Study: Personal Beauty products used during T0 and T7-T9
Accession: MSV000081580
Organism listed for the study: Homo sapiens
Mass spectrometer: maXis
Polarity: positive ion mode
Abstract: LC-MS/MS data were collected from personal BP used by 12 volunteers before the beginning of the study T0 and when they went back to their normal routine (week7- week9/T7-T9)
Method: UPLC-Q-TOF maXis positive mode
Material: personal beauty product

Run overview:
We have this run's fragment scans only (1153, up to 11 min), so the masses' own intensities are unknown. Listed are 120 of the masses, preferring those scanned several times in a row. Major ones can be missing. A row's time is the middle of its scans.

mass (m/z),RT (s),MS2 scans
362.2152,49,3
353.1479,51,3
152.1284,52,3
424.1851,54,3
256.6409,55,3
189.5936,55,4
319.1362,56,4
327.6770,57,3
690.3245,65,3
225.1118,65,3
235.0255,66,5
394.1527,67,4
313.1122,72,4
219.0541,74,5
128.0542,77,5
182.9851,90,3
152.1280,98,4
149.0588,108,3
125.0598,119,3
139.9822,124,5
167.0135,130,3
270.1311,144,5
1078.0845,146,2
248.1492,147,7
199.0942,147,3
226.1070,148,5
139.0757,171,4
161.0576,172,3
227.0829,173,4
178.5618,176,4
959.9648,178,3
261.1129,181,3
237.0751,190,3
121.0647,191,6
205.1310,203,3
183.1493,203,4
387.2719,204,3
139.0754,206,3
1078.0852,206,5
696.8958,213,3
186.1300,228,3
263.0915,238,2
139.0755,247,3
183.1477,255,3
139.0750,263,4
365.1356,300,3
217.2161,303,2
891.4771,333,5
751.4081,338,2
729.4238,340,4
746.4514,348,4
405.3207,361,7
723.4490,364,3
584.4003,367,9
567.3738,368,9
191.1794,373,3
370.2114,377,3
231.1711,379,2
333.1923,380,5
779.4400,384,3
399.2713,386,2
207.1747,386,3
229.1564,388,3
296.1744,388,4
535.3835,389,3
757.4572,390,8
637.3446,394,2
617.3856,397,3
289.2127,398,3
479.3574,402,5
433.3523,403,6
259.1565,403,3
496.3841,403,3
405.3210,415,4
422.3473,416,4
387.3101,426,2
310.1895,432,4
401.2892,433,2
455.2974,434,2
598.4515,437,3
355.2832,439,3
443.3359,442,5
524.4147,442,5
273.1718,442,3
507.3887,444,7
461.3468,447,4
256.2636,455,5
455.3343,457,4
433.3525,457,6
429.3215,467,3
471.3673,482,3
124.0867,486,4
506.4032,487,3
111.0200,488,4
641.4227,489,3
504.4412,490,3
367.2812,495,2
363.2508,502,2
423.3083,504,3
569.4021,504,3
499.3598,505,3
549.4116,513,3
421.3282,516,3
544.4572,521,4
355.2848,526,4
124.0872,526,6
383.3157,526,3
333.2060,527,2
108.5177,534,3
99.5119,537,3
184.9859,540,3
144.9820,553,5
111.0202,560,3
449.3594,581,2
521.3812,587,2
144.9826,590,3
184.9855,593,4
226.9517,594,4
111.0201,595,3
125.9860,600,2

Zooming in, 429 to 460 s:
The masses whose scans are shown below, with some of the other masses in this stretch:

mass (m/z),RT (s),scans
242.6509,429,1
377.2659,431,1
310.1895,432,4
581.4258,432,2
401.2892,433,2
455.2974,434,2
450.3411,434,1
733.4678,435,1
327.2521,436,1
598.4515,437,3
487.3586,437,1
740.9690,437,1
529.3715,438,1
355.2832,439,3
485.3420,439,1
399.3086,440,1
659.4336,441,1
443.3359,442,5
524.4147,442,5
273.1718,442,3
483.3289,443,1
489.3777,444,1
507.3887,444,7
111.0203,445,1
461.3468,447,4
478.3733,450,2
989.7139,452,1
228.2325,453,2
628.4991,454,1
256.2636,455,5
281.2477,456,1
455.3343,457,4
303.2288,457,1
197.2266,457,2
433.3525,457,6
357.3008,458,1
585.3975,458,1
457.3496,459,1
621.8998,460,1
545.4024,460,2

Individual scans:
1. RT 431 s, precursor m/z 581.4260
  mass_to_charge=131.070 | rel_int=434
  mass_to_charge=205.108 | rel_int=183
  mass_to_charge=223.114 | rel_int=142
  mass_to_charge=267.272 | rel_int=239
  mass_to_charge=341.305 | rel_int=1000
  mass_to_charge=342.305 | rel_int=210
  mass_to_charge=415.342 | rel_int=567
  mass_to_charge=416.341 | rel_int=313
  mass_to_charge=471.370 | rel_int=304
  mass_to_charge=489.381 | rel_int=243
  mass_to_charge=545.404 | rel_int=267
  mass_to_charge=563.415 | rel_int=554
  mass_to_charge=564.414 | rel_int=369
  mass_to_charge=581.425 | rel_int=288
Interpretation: Losses from the precursor: H2O to 563.415, 2 H2O to 545.404. Assigned product ions: 563.415 C30H59O9+, 415.342 C24H47O5+, 341.305 C21H41O3+. Ion formula probably C30H61O10+. Confidence 0.57.
Candidates for C30H60O10 [M+H]+, with the chance of each:
- 33% CCCCCCCCCCCCCCCCCC(=O)OCC(O)COCC(O)COCC(O)COCC(O)CO
- 9% CCCCCCCCCCCCCCCCCC(=O)OCC(COCC(O)CO)OCC(CO)OCC(O)CO
- 7% CC(C)CCCCCCCCCCCCCCC(=O)OCC(O)COCC(O)COCC(O)COCC(O)CO
- 51% other

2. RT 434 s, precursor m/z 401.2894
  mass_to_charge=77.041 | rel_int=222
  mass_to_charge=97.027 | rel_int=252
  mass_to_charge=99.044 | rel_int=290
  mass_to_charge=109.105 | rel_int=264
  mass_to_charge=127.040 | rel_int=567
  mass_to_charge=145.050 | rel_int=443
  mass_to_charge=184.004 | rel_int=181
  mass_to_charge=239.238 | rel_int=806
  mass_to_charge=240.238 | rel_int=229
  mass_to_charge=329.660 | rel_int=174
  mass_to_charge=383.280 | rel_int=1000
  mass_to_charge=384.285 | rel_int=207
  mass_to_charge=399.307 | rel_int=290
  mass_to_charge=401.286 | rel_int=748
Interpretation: Losses from the precursor: H2O to 383.280, C6H10O5 to 239.238. Peaks explained: 383.280 C22H39O5+, 239.238 C16H31O+, 145.050 C6H9O4+, 127.040 C6H7O3+, 99.044 C5H7O2+, 97.027 C5H5O2+. Ion formula probably C22H41O6+. Confidence 0.78.

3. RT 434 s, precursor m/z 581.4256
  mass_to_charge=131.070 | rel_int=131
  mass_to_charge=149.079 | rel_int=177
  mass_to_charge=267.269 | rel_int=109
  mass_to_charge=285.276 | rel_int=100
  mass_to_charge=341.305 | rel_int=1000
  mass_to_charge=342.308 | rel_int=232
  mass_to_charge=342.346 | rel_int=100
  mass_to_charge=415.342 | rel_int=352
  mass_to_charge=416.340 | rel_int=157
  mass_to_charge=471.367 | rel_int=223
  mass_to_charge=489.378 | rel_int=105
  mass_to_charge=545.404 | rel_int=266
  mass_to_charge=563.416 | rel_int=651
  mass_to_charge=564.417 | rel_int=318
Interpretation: Losses from the precursor: H2O to 563.416, 2 H2O to 545.404. Fragments: 563.416 C30H59O9+, 545.404 C30H57O8+, 471.367 C27H51O6+, 415.342 C24H47O5+, 341.305 C21H41O3+, 131.070 C6H11O3+. Ion formula probably C30H61O10+. Confidence 0.57.
Candidates for C30H60O10 [M+H]+, with the chance of each:
- 38% CCCCCCCCCCCCCCCCCC(=O)OCC(O)COCC(O)COCC(O)COCC(O)CO
- 7% CCCCCCCCCCCCCCCCCC(=O)OCC(COCC(O)CO)OCC(CO)OCC(O)CO
- 6% CC(C)CCCCCCCCCCCCCCC(=O)OCC(O)COCC(O)COCC(O)COCC(O)CO
- 49% other

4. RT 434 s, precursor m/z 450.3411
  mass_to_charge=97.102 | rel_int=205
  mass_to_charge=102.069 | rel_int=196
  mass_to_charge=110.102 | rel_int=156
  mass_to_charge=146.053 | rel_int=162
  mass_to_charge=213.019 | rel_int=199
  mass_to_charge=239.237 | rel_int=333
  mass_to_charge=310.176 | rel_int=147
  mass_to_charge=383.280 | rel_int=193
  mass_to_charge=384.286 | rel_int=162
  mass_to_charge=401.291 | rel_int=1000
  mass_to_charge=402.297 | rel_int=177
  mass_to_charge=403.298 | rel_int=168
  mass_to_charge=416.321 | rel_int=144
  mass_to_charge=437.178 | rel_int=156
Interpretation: Assigned product ions: 401.291 C22H41O6+, 383.280 C22H39O5+, 239.237 C16H31O+, 97.102 C7H13+. Ion C23H48NO7+, likely [M+NH4]+ of C23H44O7; structure open. Confidence 0.73.
Candidates for C23H44O7 [M+NH4]+, with the chance of each:
- 38% CCCCCCCCCCCCCCCC(=O)OCC1OC(OC)C(O)C(O)C1O
- 7% CCCCCCCCCCCCCCCC(=O)OC1C(OC)OC(CO)C(O)C1O
- 6% CCCCCCCCCCCCCCCC(=O)OC1C(CO)OC(OC)C(O)C1O
- 6% CCCCCCCCCCCCCCCC(=O)OC1C(O)C(CO)OC(OC)C1O
- 43% other

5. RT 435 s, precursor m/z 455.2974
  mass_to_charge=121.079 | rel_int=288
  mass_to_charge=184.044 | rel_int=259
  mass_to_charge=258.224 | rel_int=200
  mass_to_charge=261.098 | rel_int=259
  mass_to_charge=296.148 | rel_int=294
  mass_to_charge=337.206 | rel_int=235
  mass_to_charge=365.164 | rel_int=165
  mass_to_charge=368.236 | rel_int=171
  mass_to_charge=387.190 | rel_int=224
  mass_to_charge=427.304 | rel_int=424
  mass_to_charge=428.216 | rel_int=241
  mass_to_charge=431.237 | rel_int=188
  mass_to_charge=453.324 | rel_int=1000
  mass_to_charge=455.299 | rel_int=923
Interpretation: Appears at about the same time as scan 4, and together they fit one molecule, C23H44O7, as [M+NH4]+ there and [M+Na]+ here. The ion is then C23H44NaO7+.

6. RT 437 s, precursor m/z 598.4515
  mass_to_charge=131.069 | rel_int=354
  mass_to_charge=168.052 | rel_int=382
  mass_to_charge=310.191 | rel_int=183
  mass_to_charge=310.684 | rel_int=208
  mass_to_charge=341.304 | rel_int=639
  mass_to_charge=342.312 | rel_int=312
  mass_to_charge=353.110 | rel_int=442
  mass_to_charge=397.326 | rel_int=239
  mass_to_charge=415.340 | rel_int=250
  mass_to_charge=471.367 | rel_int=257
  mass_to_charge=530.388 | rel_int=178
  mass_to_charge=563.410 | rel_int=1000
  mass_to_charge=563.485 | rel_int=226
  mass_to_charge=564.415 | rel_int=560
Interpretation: Losses from the precursor: H2O + NH3 to 563.410, C5H8 to 530.388.

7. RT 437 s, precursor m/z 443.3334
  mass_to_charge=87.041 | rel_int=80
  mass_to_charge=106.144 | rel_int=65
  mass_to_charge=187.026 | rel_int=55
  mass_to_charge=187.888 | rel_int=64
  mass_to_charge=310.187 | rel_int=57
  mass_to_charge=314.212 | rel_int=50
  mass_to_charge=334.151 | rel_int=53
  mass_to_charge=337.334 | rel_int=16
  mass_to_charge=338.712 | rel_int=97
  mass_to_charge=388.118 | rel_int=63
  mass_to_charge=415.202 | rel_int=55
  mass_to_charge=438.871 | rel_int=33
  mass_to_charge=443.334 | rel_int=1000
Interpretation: Ion formula probably C23H48NaO6+. This ion alone may not settle the call.

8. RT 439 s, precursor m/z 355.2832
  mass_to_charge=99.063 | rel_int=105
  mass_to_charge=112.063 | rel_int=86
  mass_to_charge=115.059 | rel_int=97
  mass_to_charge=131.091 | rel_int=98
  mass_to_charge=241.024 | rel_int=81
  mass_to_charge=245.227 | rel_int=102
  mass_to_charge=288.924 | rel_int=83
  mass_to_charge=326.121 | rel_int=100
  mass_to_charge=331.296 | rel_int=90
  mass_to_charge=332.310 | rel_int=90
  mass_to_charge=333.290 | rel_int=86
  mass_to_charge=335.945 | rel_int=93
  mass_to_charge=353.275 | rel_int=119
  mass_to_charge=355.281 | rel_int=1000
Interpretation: Ion formula C21H39O4+; adduct and structure open. This scan alone may not settle the call.

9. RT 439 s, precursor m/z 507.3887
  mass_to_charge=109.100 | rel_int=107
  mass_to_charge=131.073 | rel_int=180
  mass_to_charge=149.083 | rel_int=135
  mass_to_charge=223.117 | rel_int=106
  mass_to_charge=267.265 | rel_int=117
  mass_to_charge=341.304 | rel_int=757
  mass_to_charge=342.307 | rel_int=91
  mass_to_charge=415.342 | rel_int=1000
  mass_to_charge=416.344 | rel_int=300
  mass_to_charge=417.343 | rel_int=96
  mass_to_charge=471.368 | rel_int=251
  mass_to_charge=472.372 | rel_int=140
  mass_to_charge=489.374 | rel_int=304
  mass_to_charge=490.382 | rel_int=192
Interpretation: Fragment formulas: 489.374 C27H53O7+, 471.368 C27H51O6+, 415.342 C24H47O5+, 341.304 C21H41O3+. Ion C27H55O8+, likely [M+H]+ of C27H54O8; structure open. Confidence 0.96. Class: Glycerolipids.
Candidates for C27H54O8 [M+H]+, with the chance of each:
- 34% CCCCCCCCCCCCCCCCCC(=O)OCC(O)COCC(O)COCC(O)CO
- 5% CC(C)CCCCCCCCCCCCCCC(=O)OCC(O)COCC(O)COCC(O)CO
- 61% other

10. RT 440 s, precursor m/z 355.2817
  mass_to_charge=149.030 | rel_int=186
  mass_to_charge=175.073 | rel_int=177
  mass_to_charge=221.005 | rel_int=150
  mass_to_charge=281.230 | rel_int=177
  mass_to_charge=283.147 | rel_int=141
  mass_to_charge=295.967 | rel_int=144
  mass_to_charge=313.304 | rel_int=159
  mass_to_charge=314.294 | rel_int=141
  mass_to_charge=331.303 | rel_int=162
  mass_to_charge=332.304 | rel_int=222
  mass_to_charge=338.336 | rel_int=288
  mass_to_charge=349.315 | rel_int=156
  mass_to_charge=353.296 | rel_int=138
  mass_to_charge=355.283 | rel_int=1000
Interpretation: Ion formula probably C21H39O4+. This scan alone may not settle the call. Some main peaks are unassigned, so the spectrum may be mixed.

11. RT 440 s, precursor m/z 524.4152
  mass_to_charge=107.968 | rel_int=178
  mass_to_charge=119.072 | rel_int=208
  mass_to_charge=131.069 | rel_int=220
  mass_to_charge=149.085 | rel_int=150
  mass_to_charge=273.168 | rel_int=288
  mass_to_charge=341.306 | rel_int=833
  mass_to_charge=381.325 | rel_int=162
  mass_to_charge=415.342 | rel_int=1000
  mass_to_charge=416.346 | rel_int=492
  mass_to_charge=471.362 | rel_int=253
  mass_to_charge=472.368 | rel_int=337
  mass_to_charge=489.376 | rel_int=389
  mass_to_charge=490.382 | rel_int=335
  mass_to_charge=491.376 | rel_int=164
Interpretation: Comes out with scan 9, and the two masses fit one molecule, C27H54O8, as [M+H]+ there and [M+NH4]+ here. That would make the ion C27H58NO8+.

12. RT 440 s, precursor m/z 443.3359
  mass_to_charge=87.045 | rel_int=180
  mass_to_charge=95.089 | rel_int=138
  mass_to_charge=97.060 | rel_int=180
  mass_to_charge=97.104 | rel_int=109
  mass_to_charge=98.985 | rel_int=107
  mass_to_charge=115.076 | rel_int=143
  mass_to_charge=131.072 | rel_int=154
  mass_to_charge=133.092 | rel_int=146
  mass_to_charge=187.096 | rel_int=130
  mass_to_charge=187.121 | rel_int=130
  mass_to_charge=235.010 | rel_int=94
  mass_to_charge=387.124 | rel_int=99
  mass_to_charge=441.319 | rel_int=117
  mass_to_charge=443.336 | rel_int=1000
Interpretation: Ion formula probably C23H48NaO6+. This ion alone may not settle the call.

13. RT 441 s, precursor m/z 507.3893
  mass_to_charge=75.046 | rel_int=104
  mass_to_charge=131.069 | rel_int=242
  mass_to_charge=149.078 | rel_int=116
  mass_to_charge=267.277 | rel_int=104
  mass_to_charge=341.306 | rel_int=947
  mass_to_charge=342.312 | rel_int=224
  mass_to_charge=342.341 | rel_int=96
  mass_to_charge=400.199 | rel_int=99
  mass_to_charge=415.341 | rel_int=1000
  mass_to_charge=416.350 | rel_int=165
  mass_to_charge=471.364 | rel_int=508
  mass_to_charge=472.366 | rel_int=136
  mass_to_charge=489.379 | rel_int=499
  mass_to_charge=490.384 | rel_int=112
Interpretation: Fragment formulas: 415.341 C24H47O5+, 341.306 C21H41O3+. Ion C27H55O8+, likely [M+H]+ of C27H54O8; structure open. Confidence 0.94. Class: Glycerolipids.
Candidates for C27H54O8 [M+H]+, with the chance of each:
- 34% CCCCCCCCCCCCCCCCCC(=O)OCC(O)COCC(O)COCC(O)CO
- 5% CC(C)CCCCCCCCCCCCCCC(=O)OCC(O)COCC(O)COCC(O)CO
- 61% other

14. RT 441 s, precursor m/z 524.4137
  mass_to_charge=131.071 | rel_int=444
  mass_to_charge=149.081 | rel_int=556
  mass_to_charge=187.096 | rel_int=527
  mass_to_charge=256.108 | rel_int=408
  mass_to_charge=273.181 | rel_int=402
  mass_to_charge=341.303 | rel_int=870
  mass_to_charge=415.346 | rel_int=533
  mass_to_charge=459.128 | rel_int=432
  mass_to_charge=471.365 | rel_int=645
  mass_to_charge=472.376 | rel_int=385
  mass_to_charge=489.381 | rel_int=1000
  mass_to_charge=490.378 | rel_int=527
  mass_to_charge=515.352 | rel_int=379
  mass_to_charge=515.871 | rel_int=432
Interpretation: Elutes with scan 9, and together they fit one molecule, C27H54O8, as [M+H]+ there and [M+NH4]+ here. The ion is then C27H58NO8+.

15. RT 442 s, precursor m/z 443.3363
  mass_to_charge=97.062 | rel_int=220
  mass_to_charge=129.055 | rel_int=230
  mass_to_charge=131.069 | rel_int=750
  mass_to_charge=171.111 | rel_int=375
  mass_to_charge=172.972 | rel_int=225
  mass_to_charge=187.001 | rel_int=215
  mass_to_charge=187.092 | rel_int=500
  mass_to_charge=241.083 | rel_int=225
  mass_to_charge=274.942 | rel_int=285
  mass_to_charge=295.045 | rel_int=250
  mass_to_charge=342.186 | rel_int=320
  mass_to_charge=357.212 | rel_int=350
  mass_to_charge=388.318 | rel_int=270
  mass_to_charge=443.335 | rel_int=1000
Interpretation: Ion formula probably C23H48NaO6+. This ion alone may not settle the call.

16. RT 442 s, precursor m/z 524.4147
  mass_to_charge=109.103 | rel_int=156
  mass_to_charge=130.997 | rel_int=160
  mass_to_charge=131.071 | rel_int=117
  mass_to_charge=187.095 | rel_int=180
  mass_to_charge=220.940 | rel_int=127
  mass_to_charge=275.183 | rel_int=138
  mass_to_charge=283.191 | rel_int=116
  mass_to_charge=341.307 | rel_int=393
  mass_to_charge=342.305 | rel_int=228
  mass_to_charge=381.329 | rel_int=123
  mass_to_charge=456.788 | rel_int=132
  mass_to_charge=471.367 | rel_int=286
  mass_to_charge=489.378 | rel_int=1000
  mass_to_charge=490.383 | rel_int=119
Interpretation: Elutes with scan 9, and together they fit one molecule, C27H54O8, as [M+H]+ there and [M+NH4]+ here. So this ion is probably C27H58NO8+.

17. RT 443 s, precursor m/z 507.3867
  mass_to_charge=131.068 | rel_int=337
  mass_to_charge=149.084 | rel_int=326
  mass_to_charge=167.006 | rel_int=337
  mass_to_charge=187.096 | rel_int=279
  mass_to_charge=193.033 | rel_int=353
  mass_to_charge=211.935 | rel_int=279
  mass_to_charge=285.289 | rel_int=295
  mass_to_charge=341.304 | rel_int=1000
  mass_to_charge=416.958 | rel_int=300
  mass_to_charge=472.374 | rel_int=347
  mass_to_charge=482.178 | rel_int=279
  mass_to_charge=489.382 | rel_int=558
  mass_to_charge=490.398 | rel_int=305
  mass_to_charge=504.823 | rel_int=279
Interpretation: Ion formula C27H55O8+; adduct and structure open. This scan alone may not settle the call. Some main peaks are unassigned, so the spectrum may be mixed.

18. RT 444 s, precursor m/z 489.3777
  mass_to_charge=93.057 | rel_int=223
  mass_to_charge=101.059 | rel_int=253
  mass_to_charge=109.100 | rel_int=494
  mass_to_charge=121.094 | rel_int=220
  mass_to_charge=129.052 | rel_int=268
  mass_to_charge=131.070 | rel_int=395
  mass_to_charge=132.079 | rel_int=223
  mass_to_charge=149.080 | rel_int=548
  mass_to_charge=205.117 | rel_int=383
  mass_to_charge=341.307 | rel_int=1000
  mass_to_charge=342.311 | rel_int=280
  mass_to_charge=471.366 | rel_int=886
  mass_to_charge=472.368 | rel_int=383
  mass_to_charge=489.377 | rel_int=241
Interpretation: Appears at about the same time as scan 9, and the two masses fit one molecule, C27H54O8, as [M+H]+ there and [M+H-H2O]+ here. So this ion is probably C27H53O7+.

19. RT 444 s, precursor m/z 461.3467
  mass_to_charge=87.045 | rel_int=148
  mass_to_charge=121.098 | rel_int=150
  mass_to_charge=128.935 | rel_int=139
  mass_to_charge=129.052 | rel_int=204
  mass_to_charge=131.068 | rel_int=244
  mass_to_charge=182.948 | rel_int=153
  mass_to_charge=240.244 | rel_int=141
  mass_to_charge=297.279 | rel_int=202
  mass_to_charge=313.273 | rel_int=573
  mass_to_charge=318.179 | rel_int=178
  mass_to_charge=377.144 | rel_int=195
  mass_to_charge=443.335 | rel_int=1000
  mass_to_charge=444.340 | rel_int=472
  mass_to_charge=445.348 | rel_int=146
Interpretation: Losses from the precursor: H2O to 443.335. Fragments with one fitting formula: 87.045 C4H7O2+.

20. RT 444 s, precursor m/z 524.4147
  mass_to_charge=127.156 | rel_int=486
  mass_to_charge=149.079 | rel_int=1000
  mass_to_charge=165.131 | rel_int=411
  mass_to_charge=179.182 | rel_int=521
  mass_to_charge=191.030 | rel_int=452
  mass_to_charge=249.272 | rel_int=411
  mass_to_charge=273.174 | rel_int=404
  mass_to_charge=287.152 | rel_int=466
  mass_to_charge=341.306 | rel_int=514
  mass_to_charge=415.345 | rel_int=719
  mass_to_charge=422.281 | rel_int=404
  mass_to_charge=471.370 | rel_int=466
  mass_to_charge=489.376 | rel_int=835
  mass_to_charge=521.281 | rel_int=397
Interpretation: Comes out with scan 9, and the two masses fit one molecule, C27H54O8, as [M+H]+ there and [M+NH4]+ here. The ion is then C27H58NO8+.

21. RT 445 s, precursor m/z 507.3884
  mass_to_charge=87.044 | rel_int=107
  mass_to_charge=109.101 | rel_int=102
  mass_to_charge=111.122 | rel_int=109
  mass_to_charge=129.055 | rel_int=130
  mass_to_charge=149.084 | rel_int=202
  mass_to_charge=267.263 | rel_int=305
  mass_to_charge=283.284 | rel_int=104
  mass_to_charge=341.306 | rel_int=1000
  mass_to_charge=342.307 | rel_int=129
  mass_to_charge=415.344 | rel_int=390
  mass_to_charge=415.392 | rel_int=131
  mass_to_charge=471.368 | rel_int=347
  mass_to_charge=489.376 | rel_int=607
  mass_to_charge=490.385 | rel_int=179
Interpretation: Fragment formulas: 489.376 C27H53O7+, 471.368 C27H51O6+, 415.344 C24H47O5+, 341.306 C21H41O3+. Ion C27H55O8+, likely [M+H]+ of C27H54O8; structure open. Confidence 0.94. Class: Glycerolipids.
Candidates for C27H54O8 [M+H]+, with the chance of each:
- 34% CCCCCCCCCCCCCCCCCC(=O)OCC(O)COCC(O)COCC(O)CO
- 5% CC(C)CCCCCCCCCCCCCCC(=O)OCC(O)COCC(O)COCC(O)CO
- 61% other

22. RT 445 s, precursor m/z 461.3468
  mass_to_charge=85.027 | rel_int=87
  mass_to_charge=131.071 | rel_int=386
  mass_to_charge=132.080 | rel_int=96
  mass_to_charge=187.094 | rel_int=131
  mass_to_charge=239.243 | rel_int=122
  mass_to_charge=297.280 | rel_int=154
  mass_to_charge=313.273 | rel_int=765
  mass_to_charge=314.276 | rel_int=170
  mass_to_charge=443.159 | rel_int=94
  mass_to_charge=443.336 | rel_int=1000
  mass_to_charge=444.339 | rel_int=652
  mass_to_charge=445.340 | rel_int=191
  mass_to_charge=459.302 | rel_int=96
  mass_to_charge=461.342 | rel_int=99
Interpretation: Losses from the precursor: H2O to 443.336.

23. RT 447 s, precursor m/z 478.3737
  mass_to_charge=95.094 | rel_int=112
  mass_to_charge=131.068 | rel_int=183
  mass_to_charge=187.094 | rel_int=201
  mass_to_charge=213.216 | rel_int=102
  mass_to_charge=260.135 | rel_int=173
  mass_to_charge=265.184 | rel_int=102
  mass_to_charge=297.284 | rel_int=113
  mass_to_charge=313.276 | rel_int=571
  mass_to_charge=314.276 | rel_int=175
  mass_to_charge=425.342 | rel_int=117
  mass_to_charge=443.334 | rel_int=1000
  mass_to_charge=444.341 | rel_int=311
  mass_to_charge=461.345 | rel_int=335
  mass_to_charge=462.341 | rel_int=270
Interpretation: Losses from the precursor: NH3 to 461.345, H2O + NH3 to 443.334.

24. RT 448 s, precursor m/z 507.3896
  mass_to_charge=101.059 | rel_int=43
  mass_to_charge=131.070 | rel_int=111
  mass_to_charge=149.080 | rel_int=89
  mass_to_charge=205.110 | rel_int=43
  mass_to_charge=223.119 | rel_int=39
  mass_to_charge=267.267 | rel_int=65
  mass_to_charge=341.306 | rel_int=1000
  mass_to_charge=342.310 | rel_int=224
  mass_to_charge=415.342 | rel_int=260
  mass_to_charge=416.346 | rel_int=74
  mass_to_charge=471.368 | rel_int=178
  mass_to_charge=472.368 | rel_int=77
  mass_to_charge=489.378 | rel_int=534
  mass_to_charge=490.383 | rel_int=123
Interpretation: Losses from the precursor: H2O to 489.378, 2 H2O to 471.368. Fragments: 489.378 C27H53O7+, 471.368 C27H51O6+, 415.342 C24H47O5+, 341.306 C21H41O3+. Tentatively CCCCCCCCCCCCCCCCCC(=O)OCC(O)COCC(O)COCC(O)CO or a related isomer (C27H54O8, [M+H]+). Confidence 0.50. Class: Glycerolipids.
Candidates for C27H54O8 [M+H]+, with the chance of each:
- 34% CCCCCCCCCCCCCCCCCC(=O)OCC(O)COCC(O)COCC(O)CO
- 5% CC(C)CCCCCCCCCCCCCCC(=O)OCC(O)COCC(O)COCC(O)CO
- 61% other

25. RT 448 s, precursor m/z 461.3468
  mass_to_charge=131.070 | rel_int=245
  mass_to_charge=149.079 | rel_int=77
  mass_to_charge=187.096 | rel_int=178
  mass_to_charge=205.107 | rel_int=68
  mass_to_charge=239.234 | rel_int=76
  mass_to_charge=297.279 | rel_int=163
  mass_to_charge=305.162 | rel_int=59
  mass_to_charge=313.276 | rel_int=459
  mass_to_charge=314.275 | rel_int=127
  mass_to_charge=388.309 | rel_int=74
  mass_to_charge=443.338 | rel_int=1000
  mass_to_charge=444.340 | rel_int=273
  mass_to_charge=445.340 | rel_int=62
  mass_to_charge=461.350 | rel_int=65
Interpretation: Assigned ions: 443.338 C25H47O6+, 313.276 C19H37O3+, 131.070 C6H11O3+. Level 4: C25H49O7+.

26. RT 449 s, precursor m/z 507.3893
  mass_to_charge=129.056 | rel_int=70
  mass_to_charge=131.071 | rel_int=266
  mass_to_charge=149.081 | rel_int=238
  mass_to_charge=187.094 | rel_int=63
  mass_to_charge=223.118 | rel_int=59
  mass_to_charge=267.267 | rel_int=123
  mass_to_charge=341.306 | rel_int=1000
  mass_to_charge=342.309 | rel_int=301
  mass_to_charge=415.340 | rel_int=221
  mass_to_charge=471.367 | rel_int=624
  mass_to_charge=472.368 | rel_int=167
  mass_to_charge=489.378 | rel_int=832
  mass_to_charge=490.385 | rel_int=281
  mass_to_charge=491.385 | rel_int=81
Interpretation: Losses from the precursor: H2O to 489.378, 2 H2O to 471.367. Assigned ions: 489.378 C27H53O7+, 341.306 C21H41O3+. Tentatively CCCCCCCCCCCCCCCCCC(=O)OCC(O)COCC(O)COCC(O)CO or a related isomer (C27H54O8, [M+H]+). Confidence 0.50. Class: Glycerolipids.
Candidates for C27H54O8 [M+H]+, with the chance of each:
- 34% CCCCCCCCCCCCCCCCCC(=O)OCC(O)COCC(O)COCC(O)CO
- 5% CC(C)CCCCCCCCCCCCCCC(=O)OCC(O)COCC(O)COCC(O)CO
- 61% other

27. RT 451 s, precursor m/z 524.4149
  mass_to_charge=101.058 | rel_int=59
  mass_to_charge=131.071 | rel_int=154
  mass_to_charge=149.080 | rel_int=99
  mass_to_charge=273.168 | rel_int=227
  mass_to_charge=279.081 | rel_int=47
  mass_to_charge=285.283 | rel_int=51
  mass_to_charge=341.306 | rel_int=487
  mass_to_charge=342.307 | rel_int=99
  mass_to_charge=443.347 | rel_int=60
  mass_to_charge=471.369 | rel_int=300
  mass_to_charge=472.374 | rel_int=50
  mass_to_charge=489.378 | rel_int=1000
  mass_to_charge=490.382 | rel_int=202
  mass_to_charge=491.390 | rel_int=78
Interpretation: Elutes with scan 24, and the two masses fit one molecule, C27H54O8, as [M+H]+ there and [M+NH4]+ here. So this ion is probably C27H58NO8+.
Candidates for C27H54O8 [M+NH4]+, with the chance of each:
- 38% CCCCCCCCCCCCCCCCCC(=O)OCC(O)COCC(O)COCC(O)CO
- 62% other

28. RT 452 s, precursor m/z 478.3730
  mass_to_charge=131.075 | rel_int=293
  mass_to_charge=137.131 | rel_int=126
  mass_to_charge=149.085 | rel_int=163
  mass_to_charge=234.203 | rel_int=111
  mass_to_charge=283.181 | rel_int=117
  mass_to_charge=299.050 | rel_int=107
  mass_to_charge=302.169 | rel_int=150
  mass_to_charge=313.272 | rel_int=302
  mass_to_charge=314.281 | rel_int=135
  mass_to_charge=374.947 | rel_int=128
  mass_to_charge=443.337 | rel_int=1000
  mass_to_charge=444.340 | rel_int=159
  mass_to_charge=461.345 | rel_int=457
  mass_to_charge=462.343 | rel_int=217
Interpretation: Losses from the precursor: NH3 to 461.345, H2O + NH3 to 443.337. Candidate ion formulas, none certain: C25H52NO7+ 0.65. If right, neutral C25H48O7, [M+NH4]+. Under C25H52NO7+: peaks explained: 462.343 C24H48NO7+, 461.345 C25H49O7+, 443.337 C25H47O6+, 313.272 C19H37O3+, 137.131 C10H17+.

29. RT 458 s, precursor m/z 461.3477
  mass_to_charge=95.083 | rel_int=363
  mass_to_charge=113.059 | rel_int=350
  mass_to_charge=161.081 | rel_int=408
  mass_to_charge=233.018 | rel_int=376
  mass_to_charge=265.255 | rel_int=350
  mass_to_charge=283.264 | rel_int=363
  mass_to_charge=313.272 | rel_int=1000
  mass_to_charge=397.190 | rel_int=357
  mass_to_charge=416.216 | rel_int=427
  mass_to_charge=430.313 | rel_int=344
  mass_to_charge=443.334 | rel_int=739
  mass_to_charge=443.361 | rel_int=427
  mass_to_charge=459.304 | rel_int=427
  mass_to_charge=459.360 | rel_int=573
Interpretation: Losses from the precursor: H2O to 443.334. Fragments: 443.334 C25H47O6+, 313.272 C19H37O3+. Ion formula probably C25H49O7+. Some main peaks are unassigned, so the spectrum may be mixed.

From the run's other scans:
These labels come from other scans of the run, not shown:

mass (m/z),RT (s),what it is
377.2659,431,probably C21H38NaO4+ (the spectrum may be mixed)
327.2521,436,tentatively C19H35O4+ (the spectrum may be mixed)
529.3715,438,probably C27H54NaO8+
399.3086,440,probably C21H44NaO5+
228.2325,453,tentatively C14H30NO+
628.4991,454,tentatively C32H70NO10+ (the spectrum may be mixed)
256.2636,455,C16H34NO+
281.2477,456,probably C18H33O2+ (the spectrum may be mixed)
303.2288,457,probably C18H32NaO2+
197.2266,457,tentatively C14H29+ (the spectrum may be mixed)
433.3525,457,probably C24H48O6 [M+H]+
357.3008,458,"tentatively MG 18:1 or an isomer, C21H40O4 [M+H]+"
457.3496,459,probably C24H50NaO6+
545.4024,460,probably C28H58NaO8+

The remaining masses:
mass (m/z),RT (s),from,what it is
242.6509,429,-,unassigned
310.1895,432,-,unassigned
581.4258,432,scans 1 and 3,tentatively C30H61O10+
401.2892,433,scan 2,tentatively C22H41O6+
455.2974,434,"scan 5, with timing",probably [M+Na]+ of the molecule that gives 450.3411 (C23H44O7)
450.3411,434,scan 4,probably C23H44O7 [M+NH4]+
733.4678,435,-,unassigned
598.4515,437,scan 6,unassigned
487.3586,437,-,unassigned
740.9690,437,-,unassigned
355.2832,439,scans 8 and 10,probably C21H39O4+
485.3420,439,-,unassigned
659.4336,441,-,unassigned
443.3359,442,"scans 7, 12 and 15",tentatively C23H48NaO6+
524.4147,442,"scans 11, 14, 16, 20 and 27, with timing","probably [M+NH4]+ of the molecule that gives 507.3887 (tentatively CCCCCCCCCCCCCCCCCC(=O)OCC(O)COCC(O)COCC(O)CO or an isomer), usually a lab contaminant"
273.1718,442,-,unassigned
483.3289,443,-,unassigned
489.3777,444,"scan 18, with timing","probably [M+H-H2O]+ of the molecule that gives 507.3887 (tentatively CCCCCCCCCCCCCCCCCC(=O)OCC(O)COCC(O)COCC(O)CO or an isomer), usually a lab contaminant"
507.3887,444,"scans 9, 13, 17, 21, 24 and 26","tentatively CCCCCCCCCCCCCCCCCC(=O)OCC(O)COCC(O)COCC(O)CO or an isomer, C27H54O8 [M+H]+, usually a lab contaminant"
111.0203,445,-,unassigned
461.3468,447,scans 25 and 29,C25H49O7+
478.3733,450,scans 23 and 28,unassigned
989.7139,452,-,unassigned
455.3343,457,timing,probably [M+Na]+ of the molecule that gives 433.3525 (C24H48O6)
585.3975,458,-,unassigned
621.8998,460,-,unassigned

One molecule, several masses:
- At 434 s, 2 masses probably come from one molecule, C23H44O7: 450.3411 [M+NH4]+ and 455.2974 [M+Na]+.
- At 444 s, 3 masses probably come from one molecule, tentatively CCCCCCCCCCCCCCCCCC(=O)OCC(O)COCC(O)COCC(O)CO or an isomer (C27H54O8), usually a lab contaminant: 507.3887 [M+H]+, 524.4147 [M+NH4]+ and 489.3777 [M+H-H2O]+.
- At 457 s, 2 masses probably come from one molecule, C24H48O6: 433.3525 [M+H]+ and 455.3343 [M+Na]+.